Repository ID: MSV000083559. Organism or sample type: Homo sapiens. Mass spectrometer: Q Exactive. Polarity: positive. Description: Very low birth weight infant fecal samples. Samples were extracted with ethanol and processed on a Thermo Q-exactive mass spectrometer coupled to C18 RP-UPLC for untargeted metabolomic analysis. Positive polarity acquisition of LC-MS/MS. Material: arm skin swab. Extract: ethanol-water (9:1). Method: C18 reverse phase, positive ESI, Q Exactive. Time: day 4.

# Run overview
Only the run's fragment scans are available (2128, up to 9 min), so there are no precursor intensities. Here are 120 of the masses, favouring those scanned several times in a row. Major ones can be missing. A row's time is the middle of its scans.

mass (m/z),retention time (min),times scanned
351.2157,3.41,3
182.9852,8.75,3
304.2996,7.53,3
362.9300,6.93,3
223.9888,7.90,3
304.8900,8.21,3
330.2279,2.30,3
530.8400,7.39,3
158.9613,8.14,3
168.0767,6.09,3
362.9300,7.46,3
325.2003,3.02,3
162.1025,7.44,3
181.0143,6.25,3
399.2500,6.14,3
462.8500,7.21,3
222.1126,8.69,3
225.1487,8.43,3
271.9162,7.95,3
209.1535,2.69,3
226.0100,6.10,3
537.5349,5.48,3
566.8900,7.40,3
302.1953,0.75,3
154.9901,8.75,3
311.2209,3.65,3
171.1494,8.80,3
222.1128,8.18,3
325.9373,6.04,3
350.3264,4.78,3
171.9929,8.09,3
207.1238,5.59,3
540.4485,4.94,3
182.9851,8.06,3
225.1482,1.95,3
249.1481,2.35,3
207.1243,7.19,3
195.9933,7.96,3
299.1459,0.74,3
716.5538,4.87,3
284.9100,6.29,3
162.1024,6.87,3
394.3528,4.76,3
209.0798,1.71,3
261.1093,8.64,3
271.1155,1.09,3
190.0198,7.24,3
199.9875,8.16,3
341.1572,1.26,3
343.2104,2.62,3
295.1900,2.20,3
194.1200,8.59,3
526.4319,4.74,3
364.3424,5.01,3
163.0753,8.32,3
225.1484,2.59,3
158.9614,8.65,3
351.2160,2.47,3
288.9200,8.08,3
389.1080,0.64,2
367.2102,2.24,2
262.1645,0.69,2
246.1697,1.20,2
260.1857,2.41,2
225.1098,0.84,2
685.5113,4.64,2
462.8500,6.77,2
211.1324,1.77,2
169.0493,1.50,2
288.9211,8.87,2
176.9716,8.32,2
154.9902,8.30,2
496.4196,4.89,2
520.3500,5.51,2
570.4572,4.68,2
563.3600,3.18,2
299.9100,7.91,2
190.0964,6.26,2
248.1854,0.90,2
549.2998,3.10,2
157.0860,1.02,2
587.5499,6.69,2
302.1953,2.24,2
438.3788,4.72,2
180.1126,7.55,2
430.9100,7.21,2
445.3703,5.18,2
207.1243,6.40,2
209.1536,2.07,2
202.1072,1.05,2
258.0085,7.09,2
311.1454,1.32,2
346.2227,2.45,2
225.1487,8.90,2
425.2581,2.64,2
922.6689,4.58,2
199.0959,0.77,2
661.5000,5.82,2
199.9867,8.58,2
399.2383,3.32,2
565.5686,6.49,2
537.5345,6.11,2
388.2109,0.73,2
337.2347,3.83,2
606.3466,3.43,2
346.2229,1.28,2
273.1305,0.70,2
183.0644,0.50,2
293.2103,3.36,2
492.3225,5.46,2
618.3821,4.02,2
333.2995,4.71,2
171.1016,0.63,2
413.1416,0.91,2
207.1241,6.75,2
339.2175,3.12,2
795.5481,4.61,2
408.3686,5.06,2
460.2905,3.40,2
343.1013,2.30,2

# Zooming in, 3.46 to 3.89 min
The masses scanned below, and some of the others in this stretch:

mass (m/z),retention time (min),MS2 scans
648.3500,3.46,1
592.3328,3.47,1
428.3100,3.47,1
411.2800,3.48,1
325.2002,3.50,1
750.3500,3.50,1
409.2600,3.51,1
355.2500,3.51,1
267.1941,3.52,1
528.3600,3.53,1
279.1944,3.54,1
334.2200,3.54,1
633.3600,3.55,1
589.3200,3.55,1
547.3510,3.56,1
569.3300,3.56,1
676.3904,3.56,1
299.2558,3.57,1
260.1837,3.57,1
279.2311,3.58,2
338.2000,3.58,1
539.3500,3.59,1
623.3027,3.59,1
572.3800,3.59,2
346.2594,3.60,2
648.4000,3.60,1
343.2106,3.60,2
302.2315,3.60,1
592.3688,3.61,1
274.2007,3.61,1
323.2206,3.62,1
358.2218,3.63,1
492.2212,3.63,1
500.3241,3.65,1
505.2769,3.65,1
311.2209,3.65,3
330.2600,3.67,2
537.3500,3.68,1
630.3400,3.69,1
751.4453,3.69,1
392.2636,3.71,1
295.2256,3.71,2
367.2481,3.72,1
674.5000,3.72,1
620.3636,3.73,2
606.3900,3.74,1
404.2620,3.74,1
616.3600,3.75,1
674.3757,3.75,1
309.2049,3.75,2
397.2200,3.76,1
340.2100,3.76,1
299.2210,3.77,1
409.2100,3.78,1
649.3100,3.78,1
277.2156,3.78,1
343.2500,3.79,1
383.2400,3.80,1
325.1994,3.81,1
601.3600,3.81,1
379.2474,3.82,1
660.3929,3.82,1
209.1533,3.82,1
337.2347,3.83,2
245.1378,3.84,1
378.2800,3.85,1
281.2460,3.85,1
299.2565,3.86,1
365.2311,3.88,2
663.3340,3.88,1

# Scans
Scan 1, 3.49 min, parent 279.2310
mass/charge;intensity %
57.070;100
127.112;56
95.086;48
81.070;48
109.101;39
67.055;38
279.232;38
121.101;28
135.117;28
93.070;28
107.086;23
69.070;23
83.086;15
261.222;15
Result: Ion formula C18H31O2+; adduct and structure open.
Peak formulas, by exact mass:
57.070 C4H9+
67.055 C5H7+
69.070 C5H9+
81.070 C6H9+ loss of C12H22O2
83.086 C6H11+ loss of C12H20O2
93.070 C7H9+ loss of C11H22O2
95.086 C7H11+ loss of C11H20O2
107.086 C8H11+ loss of C10H20O2
109.101 C8H13+ loss of C10H18O2
127.112 C8H15O+ loss of C10H16O
135.117 C10H15+ loss of C8H16O2
261.222 C18H29O+ loss of H2O
279.232 C18H31O2+ (precursor)

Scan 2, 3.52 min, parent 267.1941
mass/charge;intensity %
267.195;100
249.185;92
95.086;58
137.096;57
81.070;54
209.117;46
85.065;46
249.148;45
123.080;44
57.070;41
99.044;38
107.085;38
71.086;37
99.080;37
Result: C16H27O3+; most likely C16H26O3 as [M+H]+. No structure assigned.
Peak formulas, by exact mass:
57.070 C4H9+
71.086 C5H11+ loss of C11H16O3
81.070 C6H9+ loss of C10H18O3
85.065 C5H9O+ loss of C11H18O2
95.086 C7H11+ loss of C9H16O3
99.044 C5H7O2+ loss of C11H20O
99.080 C6H11O+ loss of C10H16O2
107.085 C8H11+ loss of C8H16O3
137.096 C9H13O+ loss of C7H14O2
209.117 C12H17O3+ loss of C4H10
249.185 C16H25O2+ loss of H2O
267.195 C16H27O3+ (precursor)

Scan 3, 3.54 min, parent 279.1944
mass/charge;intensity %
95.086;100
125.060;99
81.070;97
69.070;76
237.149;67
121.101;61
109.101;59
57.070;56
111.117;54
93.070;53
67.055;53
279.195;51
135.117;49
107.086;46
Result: Ion formula C17H27O3+; adduct and structure open.
Peak formulas, by exact mass:
57.070 C4H9+
67.055 C5H7+
69.070 C5H9+
81.070 C6H9+ loss of C11H18O3
93.070 C7H9+ loss of C10H18O3
95.086 C7H11+ loss of C10H16O3
107.086 C8H11+ loss of C9H16O3
109.101 C8H13+ loss of C9H14O3
111.117 C8H15+ loss of C9H12O3
125.060 C7H9O2+ loss of C10H18O
135.117 C10H15+ loss of C7H12O3
237.149 C14H21O3+ loss of C3H6
279.195 C17H27O3+ (precursor)

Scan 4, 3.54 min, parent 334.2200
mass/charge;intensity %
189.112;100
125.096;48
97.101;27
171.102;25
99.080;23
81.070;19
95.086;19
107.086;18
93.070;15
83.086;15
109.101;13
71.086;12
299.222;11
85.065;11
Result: C16H32NO6+; most likely C16H28O6 as [M+NH4]+. No structure assigned.
Peak formulas, by exact mass:
71.086 C5H11+
81.070 C6H9+
83.086 C6H11+
85.065 C5H9O+
93.070 C7H9+
95.086 C7H11+
97.101 C7H13+
99.080 C6H11O+
107.086 C8H11+
109.101 C8H13+
171.102 C9H15O3+ loss of C7H17NO3
189.112 C9H17O4+ loss of C7H15NO2
Candidates for C16H28O6 [M+NH4]+, with the chance of each:
9-(hexanoyloxymethoxy)-9-oxononanoic acid, CCCCCC(=O)OCOC(=O)CCCCCCCC(=O)O (29%)
other (71%)

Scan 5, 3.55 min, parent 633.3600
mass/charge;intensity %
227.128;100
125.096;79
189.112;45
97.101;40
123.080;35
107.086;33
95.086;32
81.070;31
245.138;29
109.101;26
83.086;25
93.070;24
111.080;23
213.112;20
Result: Ion formula probably C30H53N2O12+. Another ion of the same compound would help confirm this.
Peak formulas, by exact mass:
81.070 C6H9+
83.086 C6H11+
93.070 C7H9+
95.086 C7H11+
97.101 C7H13+
107.086 C8H11+
109.101 C8H13+
111.080 C7H11O+
189.112 C9H17O4+
213.112 C11H17O4+
227.128 C12H19O4+
245.138 C12H21O5+

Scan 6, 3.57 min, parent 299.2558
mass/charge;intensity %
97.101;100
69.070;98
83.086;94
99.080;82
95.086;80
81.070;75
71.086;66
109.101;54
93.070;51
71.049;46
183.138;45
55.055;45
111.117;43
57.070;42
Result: Ion formula C18H35O3+; adduct and structure open.
Peak formulas, by exact mass:
55.055 C4H7+
57.070 C4H9+
69.070 C5H9+
71.049 C4H7O+
71.086 C5H11+
81.070 C6H9+
83.086 C6H11+
93.070 C7H9+
95.086 C7H11+
97.101 C7H13+
99.080 C6H11O+
109.101 C8H13+ loss of C10H22O3
111.117 C8H15+ loss of C10H20O3
183.138 C11H19O2+ loss of C7H16O

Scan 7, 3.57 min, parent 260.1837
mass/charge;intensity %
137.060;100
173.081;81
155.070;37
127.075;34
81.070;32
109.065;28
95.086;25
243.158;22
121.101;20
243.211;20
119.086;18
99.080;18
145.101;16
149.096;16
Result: C13H26NO4+; most likely C13H22O4 as [M+NH4]+. No structure assigned.
Peak formulas, by exact mass:
81.070 C6H9+ loss of C7H17NO4
95.086 C7H11+ loss of C6H15NO4
99.080 C6H11O+ loss of C7H15NO3
109.065 C7H9O+
119.086 C9H11+
127.075 C7H11O2+ loss of C6H15NO2
137.060 C8H9O2+
145.101 C11H13+
173.081 C8H13O4+ loss of C5H13N

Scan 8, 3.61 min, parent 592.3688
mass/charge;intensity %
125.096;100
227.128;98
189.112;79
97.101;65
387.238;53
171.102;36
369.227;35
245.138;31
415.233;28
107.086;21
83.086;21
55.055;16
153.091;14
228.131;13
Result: C29H54NO11+; most likely C29H50O11 as [M+NH4]+. No structure assigned.
Peak formulas, by exact mass:
55.055 C4H7+
83.086 C6H11+
97.101 C7H13+
107.086 C8H11+
153.091 C9H13O2+
171.102 C9H15O3+
189.112 C9H17O4+
227.128 C12H19O4+
245.138 C12H21O5+
369.227 C20H33O6+
387.238 C20H35O7+
415.233 C21H35O8+ loss of C8H19NO3

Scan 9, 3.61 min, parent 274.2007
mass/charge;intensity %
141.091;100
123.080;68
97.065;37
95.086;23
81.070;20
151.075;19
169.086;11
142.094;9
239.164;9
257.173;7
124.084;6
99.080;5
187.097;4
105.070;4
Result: C14H28NO4+; most likely C14H24O4 as [M+NH4]+. No structure assigned.
Peak formulas, by exact mass:
81.070 C6H9+ loss of C8H19NO4
95.086 C7H11+ loss of C7H17NO4
97.065 C6H9O+ loss of C8H19NO3
99.080 C6H11O+ loss of C8H17NO3
105.070 C8H9+
141.091 C8H13O2+ loss of C6H15NO2
187.097 C9H15O4+ loss of C5H13N
239.164 C14H23O3+ loss of H2O + NH3
257.173 C14H25O4+ loss of NH3

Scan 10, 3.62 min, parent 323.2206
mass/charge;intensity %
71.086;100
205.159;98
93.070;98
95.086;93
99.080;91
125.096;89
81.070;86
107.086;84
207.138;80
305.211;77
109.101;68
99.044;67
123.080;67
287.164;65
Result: Ion formula C19H31O4+; adduct and structure open.
Peak formulas, by exact mass:
71.086 C5H11+
81.070 C6H9+
93.070 C7H9+
95.086 C7H11+
99.044 C5H7O2+
99.080 C6H11O+
107.086 C8H11+
109.101 C8H13+
205.159 C14H21O+ loss of C5H10O3
207.138 C13H19O2+ loss of C6H12O2
305.211 C19H29O3+ loss of H2O

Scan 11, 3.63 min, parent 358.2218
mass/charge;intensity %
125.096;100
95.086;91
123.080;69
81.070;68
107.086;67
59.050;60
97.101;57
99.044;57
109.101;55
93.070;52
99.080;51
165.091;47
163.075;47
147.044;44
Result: Ion formula C18H32NO6+; adduct and structure open. Another ion of the same compound would help confirm this.
Peak formulas, by exact mass:
59.050 C3H7O+
81.070 C6H9+
93.070 C7H9+
95.086 C7H11+
97.101 C7H13+
99.044 C5H7O2+
99.080 C6H11O+
107.086 C8H11+
109.101 C8H13+
147.044 C9H7O2+
163.075 C10H11O2+
165.091 C10H13O2+ loss of C8H19NO4

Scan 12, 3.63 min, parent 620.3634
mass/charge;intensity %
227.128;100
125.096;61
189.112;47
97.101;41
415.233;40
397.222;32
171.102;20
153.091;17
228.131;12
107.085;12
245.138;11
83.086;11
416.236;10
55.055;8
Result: Ion formula probably C30H54NO12+.
Peak formulas, by exact mass:
55.055 C4H7+
83.086 C6H11+
97.101 C7H13+
107.085 C8H11+
153.091 C9H13O2+
171.102 C9H15O3+
189.112 C9H17O4+
227.128 C12H19O4+
245.138 C12H21O5+
397.222 C21H33O7+
415.233 C21H35O8+

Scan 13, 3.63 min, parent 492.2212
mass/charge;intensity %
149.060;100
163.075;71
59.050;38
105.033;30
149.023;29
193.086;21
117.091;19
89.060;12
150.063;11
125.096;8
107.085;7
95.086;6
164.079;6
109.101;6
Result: C25H34NO9+; most likely C25H30O9 as [M+NH4]+. No structure assigned.
Peak formulas, by exact mass:
59.050 C3H7O+
89.060 C4H9O2+
95.086 C7H11+
105.033 C7H5O+
107.085 C8H11+
109.101 C8H13+
117.091 C6H13O2+
149.023 C8H5O3+
149.060 C9H9O2+
163.075 C10H11O2+
193.086 C11H13O3+

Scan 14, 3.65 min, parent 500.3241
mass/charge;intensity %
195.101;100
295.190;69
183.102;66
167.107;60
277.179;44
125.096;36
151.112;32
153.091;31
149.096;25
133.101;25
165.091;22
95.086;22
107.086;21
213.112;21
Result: C26H46NO8+; most likely C26H42O8 as [M+NH4]+. No structure assigned.
Peak formulas, by exact mass:
95.086 C7H11+
107.086 C8H11+
151.112 C10H15O+
153.091 C9H13O2+
165.091 C10H13O2+
167.107 C10H15O2+
183.102 C10H15O3+
195.101 C11H15O3+
213.112 C11H17O4+
277.179 C17H25O3+
295.190 C17H27O4+

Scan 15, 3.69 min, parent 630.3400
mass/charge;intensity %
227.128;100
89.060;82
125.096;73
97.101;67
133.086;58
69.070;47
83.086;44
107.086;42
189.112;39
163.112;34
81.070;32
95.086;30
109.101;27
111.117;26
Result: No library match. Tentative formulas, best first: C31H53NO10P+ 0.16. Fragments with one fitting formula: 111.117 C8H15+, 109.101 C8H13+, 107.086 C8H11+, 97.101 C7H13+, 95.086 C7H11+, 89.060 C4H9O2+, 83.086 C6H11+, 81.070 C6H9+, 69.070 C5H9+. Possible markers: 89.060 (polyethylene glycol unit).

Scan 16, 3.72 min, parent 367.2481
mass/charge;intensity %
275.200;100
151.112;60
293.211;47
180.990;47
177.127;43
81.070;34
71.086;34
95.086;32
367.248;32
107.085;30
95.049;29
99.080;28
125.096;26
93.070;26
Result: C21H35O5+; most likely C21H34O5 as [M+H]+. No structure assigned.
Peak formulas, by exact mass:
71.086 C5H11+
81.070 C6H9+
93.070 C7H9+
95.049 C6H7O+
95.086 C7H11+
99.080 C6H11O+
107.085 C8H11+
151.112 C10H15O+
177.127 C12H17O+ loss of C9H18O4
275.200 C18H27O2+ loss of C3H8O3
293.211 C18H29O3+ loss of C3H6O2
367.248 C21H35O5+ (precursor)

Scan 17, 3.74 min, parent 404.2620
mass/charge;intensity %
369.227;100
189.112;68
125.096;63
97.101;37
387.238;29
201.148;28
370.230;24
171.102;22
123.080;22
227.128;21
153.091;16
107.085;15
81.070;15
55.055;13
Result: C20H38NO7+; most likely C20H34O7 as [M+NH4]+. No structure assigned.
Peak formulas, by exact mass:
55.055 C4H7+
81.070 C6H9+
97.101 C7H13+
107.085 C8H11+
153.091 C9H13O2+
171.102 C9H15O3+
189.112 C9H17O4+
201.148 C11H21O3+
227.128 C12H19O4+ loss of C8H19NO3
369.227 C20H33O6+ loss of H2O + NH3
387.238 C20H35O7+ loss of NH3

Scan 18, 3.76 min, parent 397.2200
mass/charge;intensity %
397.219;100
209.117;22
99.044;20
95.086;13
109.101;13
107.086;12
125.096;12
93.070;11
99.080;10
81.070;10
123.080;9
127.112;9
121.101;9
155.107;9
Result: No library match. Tentative formulas, best first: C21H33O7+ 0.19. Fragments with one fitting formula: 109.101 C8H13+, 107.086 C8H11+, 95.086 C7H11+, 93.070 C7H9+, 81.070 C6H9+.

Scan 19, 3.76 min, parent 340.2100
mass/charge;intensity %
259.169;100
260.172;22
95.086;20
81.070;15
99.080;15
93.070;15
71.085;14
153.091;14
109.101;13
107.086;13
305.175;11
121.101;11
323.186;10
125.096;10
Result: C18H30NO5+; most likely C18H26O5 as [M+NH4]+. No structure assigned.
Peak formulas, by exact mass:
71.085 C5H11+
81.070 C6H9+
93.070 C7H9+
95.086 C7H11+
99.080 C6H11O+
107.086 C8H11+
109.101 C8H13+
153.091 C9H13O2+ loss of C9H17NO3
259.169 C17H23O2+
305.175 C18H25O4+ loss of H2O + NH3
323.186 C18H27O5+ loss of NH3

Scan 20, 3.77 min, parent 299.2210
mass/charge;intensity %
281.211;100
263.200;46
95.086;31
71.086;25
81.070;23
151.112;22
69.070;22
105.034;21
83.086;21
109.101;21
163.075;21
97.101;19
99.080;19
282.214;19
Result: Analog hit: FA 18:1;O2 | [M+H-H2O]+ | delta +1.9793 | +O -CH2. (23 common, 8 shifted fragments) That gives C17H31O4+. The scaffold is a hypothesis.
Peak formulas, by exact mass:
69.070 C5H9+
71.086 C5H11+
81.070 C6H9+
83.086 C6H11+
95.086 C7H11+
97.101 C7H13+
99.080 C6H11O+
109.101 C8H13+ loss of C9H18O4
151.112 C10H15O+ loss of C7H16O3
263.200 C17H27O2+ loss of 2 H2O
281.211 C17H29O3+ loss of H2O

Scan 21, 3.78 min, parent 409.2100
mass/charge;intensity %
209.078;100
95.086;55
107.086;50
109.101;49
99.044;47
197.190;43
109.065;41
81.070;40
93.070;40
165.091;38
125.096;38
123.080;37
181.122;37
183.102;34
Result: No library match. Formula: undetermined. Fragments with one fitting formula: 109.101 C8H13+, 107.086 C8H11+, 95.086 C7H11+, 93.070 C7H9+, 81.070 C6H9+.

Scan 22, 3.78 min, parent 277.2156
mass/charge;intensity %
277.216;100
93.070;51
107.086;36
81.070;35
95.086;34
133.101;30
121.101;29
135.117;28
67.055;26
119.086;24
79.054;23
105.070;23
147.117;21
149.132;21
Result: Ion formula C18H29O2+; adduct and structure open.
Peak formulas, by exact mass:
67.055 C5H7+
79.054 C6H7+ loss of C12H22O2
81.070 C6H9+ loss of C12H20O2
93.070 C7H9+ loss of C11H20O2
95.086 C7H11+ loss of C11H18O2
105.070 C8H9+ loss of C10H20O2
107.086 C8H11+ loss of C10H18O2
119.086 C9H11+ loss of C9H18O2
135.117 C10H15+ loss of C8H14O2
147.117 C11H15+ loss of C7H14O2
149.132 C11H17+ loss of C7H12O2
277.216 C18H29O2+ (precursor)

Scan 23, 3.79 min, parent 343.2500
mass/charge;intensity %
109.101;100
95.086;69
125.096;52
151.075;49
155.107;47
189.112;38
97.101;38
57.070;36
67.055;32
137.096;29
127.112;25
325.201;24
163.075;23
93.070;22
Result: Ion formula C19H35O5+; adduct and structure open.
Peak formulas, by exact mass:
57.070 C4H9+
67.055 C5H7+
93.070 C7H9+
95.086 C7H11+
97.101 C7H13+
109.101 C8H13+
127.112 C8H15O+
137.096 C9H13O+
151.075 C9H11O2+
155.107 C9H15O2+ loss of C10H20O3
163.075 C10H11O2+
189.112 C9H17O4+ loss of C10H18O

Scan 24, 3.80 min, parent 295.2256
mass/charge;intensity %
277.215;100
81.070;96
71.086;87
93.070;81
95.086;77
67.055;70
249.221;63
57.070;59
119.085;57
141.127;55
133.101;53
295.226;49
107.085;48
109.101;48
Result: Ion formula C18H31O3+; adduct and structure open.
Peak formulas, by exact mass:
57.070 C4H9+
67.055 C5H7+
71.086 C5H11+
81.070 C6H9+
93.070 C7H9+
95.086 C7H11+
107.085 C8H11+ loss of C10H20O3
109.101 C8H13+ loss of C10H18O3
119.085 C9H11+ loss of C9H20O3
141.127 C9H17O+ loss of C9H14O2
249.221 C17H29O+ loss of CH2O2
277.215 C18H29O2+ loss of H2O
295.226 C18H31O3+ (precursor)

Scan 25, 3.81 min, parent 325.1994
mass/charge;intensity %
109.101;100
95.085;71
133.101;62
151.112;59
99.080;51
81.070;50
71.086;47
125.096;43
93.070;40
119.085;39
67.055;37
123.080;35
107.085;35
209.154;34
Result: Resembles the [M+H-H2O]+ spectrum of FA 18:3;O2 (m/z 293.2111); the precursor differs by +O2. (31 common, 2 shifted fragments) Ion formula C18H29O5+. The link is tentative.
Peak formulas, by exact mass:
67.055 C5H7+
81.070 C6H9+
93.070 C7H9+
95.085 C7H11+
107.085 C8H11+
109.101 C8H13+
119.085 C9H11+
151.112 C10H15O+ loss of C8H14O4

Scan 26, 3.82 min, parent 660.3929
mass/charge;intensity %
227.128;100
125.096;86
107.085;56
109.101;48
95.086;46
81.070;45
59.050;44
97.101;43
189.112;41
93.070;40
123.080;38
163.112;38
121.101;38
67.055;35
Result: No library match. Tentative formulas, best first: C33H58NO12+ 0.13. Fragments with one fitting formula: 109.101 C8H13+, 107.085 C8H11+, 97.101 C7H13+, 95.086 C7H11+, 93.070 C7H9+, 81.070 C6H9+, 67.055 C5H7+, 59.050 C3H7O+.

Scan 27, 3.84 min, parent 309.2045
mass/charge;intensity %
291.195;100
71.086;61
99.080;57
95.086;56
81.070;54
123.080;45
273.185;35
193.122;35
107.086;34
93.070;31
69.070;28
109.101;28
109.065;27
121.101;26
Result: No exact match. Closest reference: FA 18:3;O ([M+H]+ 295.2268), shifted by +13.9793 (+O -H2). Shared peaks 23, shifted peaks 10. Likely C18H28O4, observed as [M+H]+. Treat the relationship as a lead only.
Peak formulas, by exact mass:
69.070 C5H9+
71.086 C5H11+
81.070 C6H9+
93.070 C7H9+
95.086 C7H11+
99.080 C6H11O+
107.086 C8H11+
109.065 C7H9O+
109.101 C8H13+
193.122 C12H17O2+ loss of C6H12O2
291.195 C18H27O3+ loss of H2O

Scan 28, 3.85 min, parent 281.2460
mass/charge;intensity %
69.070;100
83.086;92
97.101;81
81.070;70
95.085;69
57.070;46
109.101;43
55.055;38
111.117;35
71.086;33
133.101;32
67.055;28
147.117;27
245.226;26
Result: Ion formula C18H33O2+; adduct and structure open.
Peak formulas, by exact mass:
55.055 C4H7+
57.070 C4H9+
67.055 C5H7+
69.070 C5H9+
71.086 C5H11+
81.070 C6H9+
83.086 C6H11+ loss of C12H22O2
95.085 C7H11+ loss of C11H22O2
97.101 C7H13+ loss of C11H20O2
109.101 C8H13+ loss of C10H20O2
111.117 C8H15+ loss of C10H18O2
147.117 C11H15+
245.226 C18H29+ loss of 2 H2O

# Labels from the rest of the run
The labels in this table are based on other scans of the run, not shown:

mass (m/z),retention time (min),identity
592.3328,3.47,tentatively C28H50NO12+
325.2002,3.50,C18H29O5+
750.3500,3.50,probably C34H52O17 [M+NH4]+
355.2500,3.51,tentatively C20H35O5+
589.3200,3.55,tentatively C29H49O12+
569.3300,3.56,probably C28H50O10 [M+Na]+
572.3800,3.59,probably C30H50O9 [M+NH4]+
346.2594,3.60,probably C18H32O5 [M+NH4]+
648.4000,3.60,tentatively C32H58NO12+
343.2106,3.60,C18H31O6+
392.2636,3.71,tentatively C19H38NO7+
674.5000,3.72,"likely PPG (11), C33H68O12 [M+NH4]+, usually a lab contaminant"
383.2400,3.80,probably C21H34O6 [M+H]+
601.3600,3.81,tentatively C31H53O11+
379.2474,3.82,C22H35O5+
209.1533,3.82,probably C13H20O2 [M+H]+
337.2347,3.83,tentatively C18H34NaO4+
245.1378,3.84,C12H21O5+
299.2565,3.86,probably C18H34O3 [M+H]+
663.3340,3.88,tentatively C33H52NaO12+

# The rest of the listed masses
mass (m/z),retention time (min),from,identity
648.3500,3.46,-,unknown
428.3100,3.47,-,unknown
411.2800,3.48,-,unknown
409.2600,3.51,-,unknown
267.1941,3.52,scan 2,probably C16H26O3 [M+H]+
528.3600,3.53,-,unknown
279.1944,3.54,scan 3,C17H27O3+
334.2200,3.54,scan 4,probably C16H28O6 [M+NH4]+
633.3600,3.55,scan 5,tentatively C30H53N2O12+
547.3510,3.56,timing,probably [M+H]+ of the molecule that gives 569.3300 (C28H50O10)
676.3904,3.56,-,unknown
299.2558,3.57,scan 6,C18H35O3+
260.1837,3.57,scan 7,probably C13H22O4 [M+NH4]+
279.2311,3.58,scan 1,C18H31O2+
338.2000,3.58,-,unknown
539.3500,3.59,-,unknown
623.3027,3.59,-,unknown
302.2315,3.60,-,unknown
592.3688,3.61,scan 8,probably C29H50O11 [M+NH4]+
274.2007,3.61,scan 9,probably C14H24O4 [M+NH4]+
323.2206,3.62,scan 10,C19H31O4+
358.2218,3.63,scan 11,probably C18H32NO6+
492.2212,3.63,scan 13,probably C25H30O9 [M+NH4]+
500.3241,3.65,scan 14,probably C26H42O8 [M+NH4]+
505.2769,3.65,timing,probably [M+Na]+ of the molecule that gives 500.3241 (C26H42O8)
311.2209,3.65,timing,probably [M+H-H2O]+ of the molecule that gives 346.2594 (C18H32O5)
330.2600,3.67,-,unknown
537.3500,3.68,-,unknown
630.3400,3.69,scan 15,unknown
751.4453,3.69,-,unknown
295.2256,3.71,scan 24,C18H31O3+
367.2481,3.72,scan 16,probably C21H34O5 [M+H]+
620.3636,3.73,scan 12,tentatively C30H54NO12+
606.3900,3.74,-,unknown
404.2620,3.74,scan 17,probably C20H34O7 [M+NH4]+
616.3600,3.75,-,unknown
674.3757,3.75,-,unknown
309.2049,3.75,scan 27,probably C18H28O4 [M+H]+
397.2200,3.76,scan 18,unknown
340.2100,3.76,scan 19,probably C18H26O5 [M+NH4]+
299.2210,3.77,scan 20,C17H31O4+
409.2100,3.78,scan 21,unknown
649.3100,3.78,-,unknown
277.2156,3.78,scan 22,C18H29O2+
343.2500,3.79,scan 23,C19H35O5+
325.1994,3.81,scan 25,C18H29O5+
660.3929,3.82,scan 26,unknown
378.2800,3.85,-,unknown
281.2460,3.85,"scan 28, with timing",probably [M+H-H2O]+ of the molecule that gives 299.2565 (C18H34O3)
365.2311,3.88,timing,probably [M+H-H2O]+ of the molecule that gives 383.2400 (C21H34O6)

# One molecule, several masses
- At 3.56 min, 2 masses probably come from one molecule, C28H50O10: 569.3300 [M+Na]+ and 547.3510 [M+H]+.
- At 3.60 min, 2 masses probably come from one molecule, C18H32O5: 346.2594 [M+NH4]+ and 311.2209 [M+H-H2O]+.
- At 3.65 min, 2 masses probably come from one molecule, C26H42O8: 500.3241 [M+NH4]+ and 505.2769 [M+Na]+.
- At 3.80 min, 2 masses probably come from one molecule, C21H34O6: 383.2400 [M+H]+ and 365.2311 [M+H-H2O]+.
- At 3.86 min, 2 masses probably come from one molecule, C18H34O3: 299.2565 [M+H]+ and 281.2460 [M+H-H2O]+.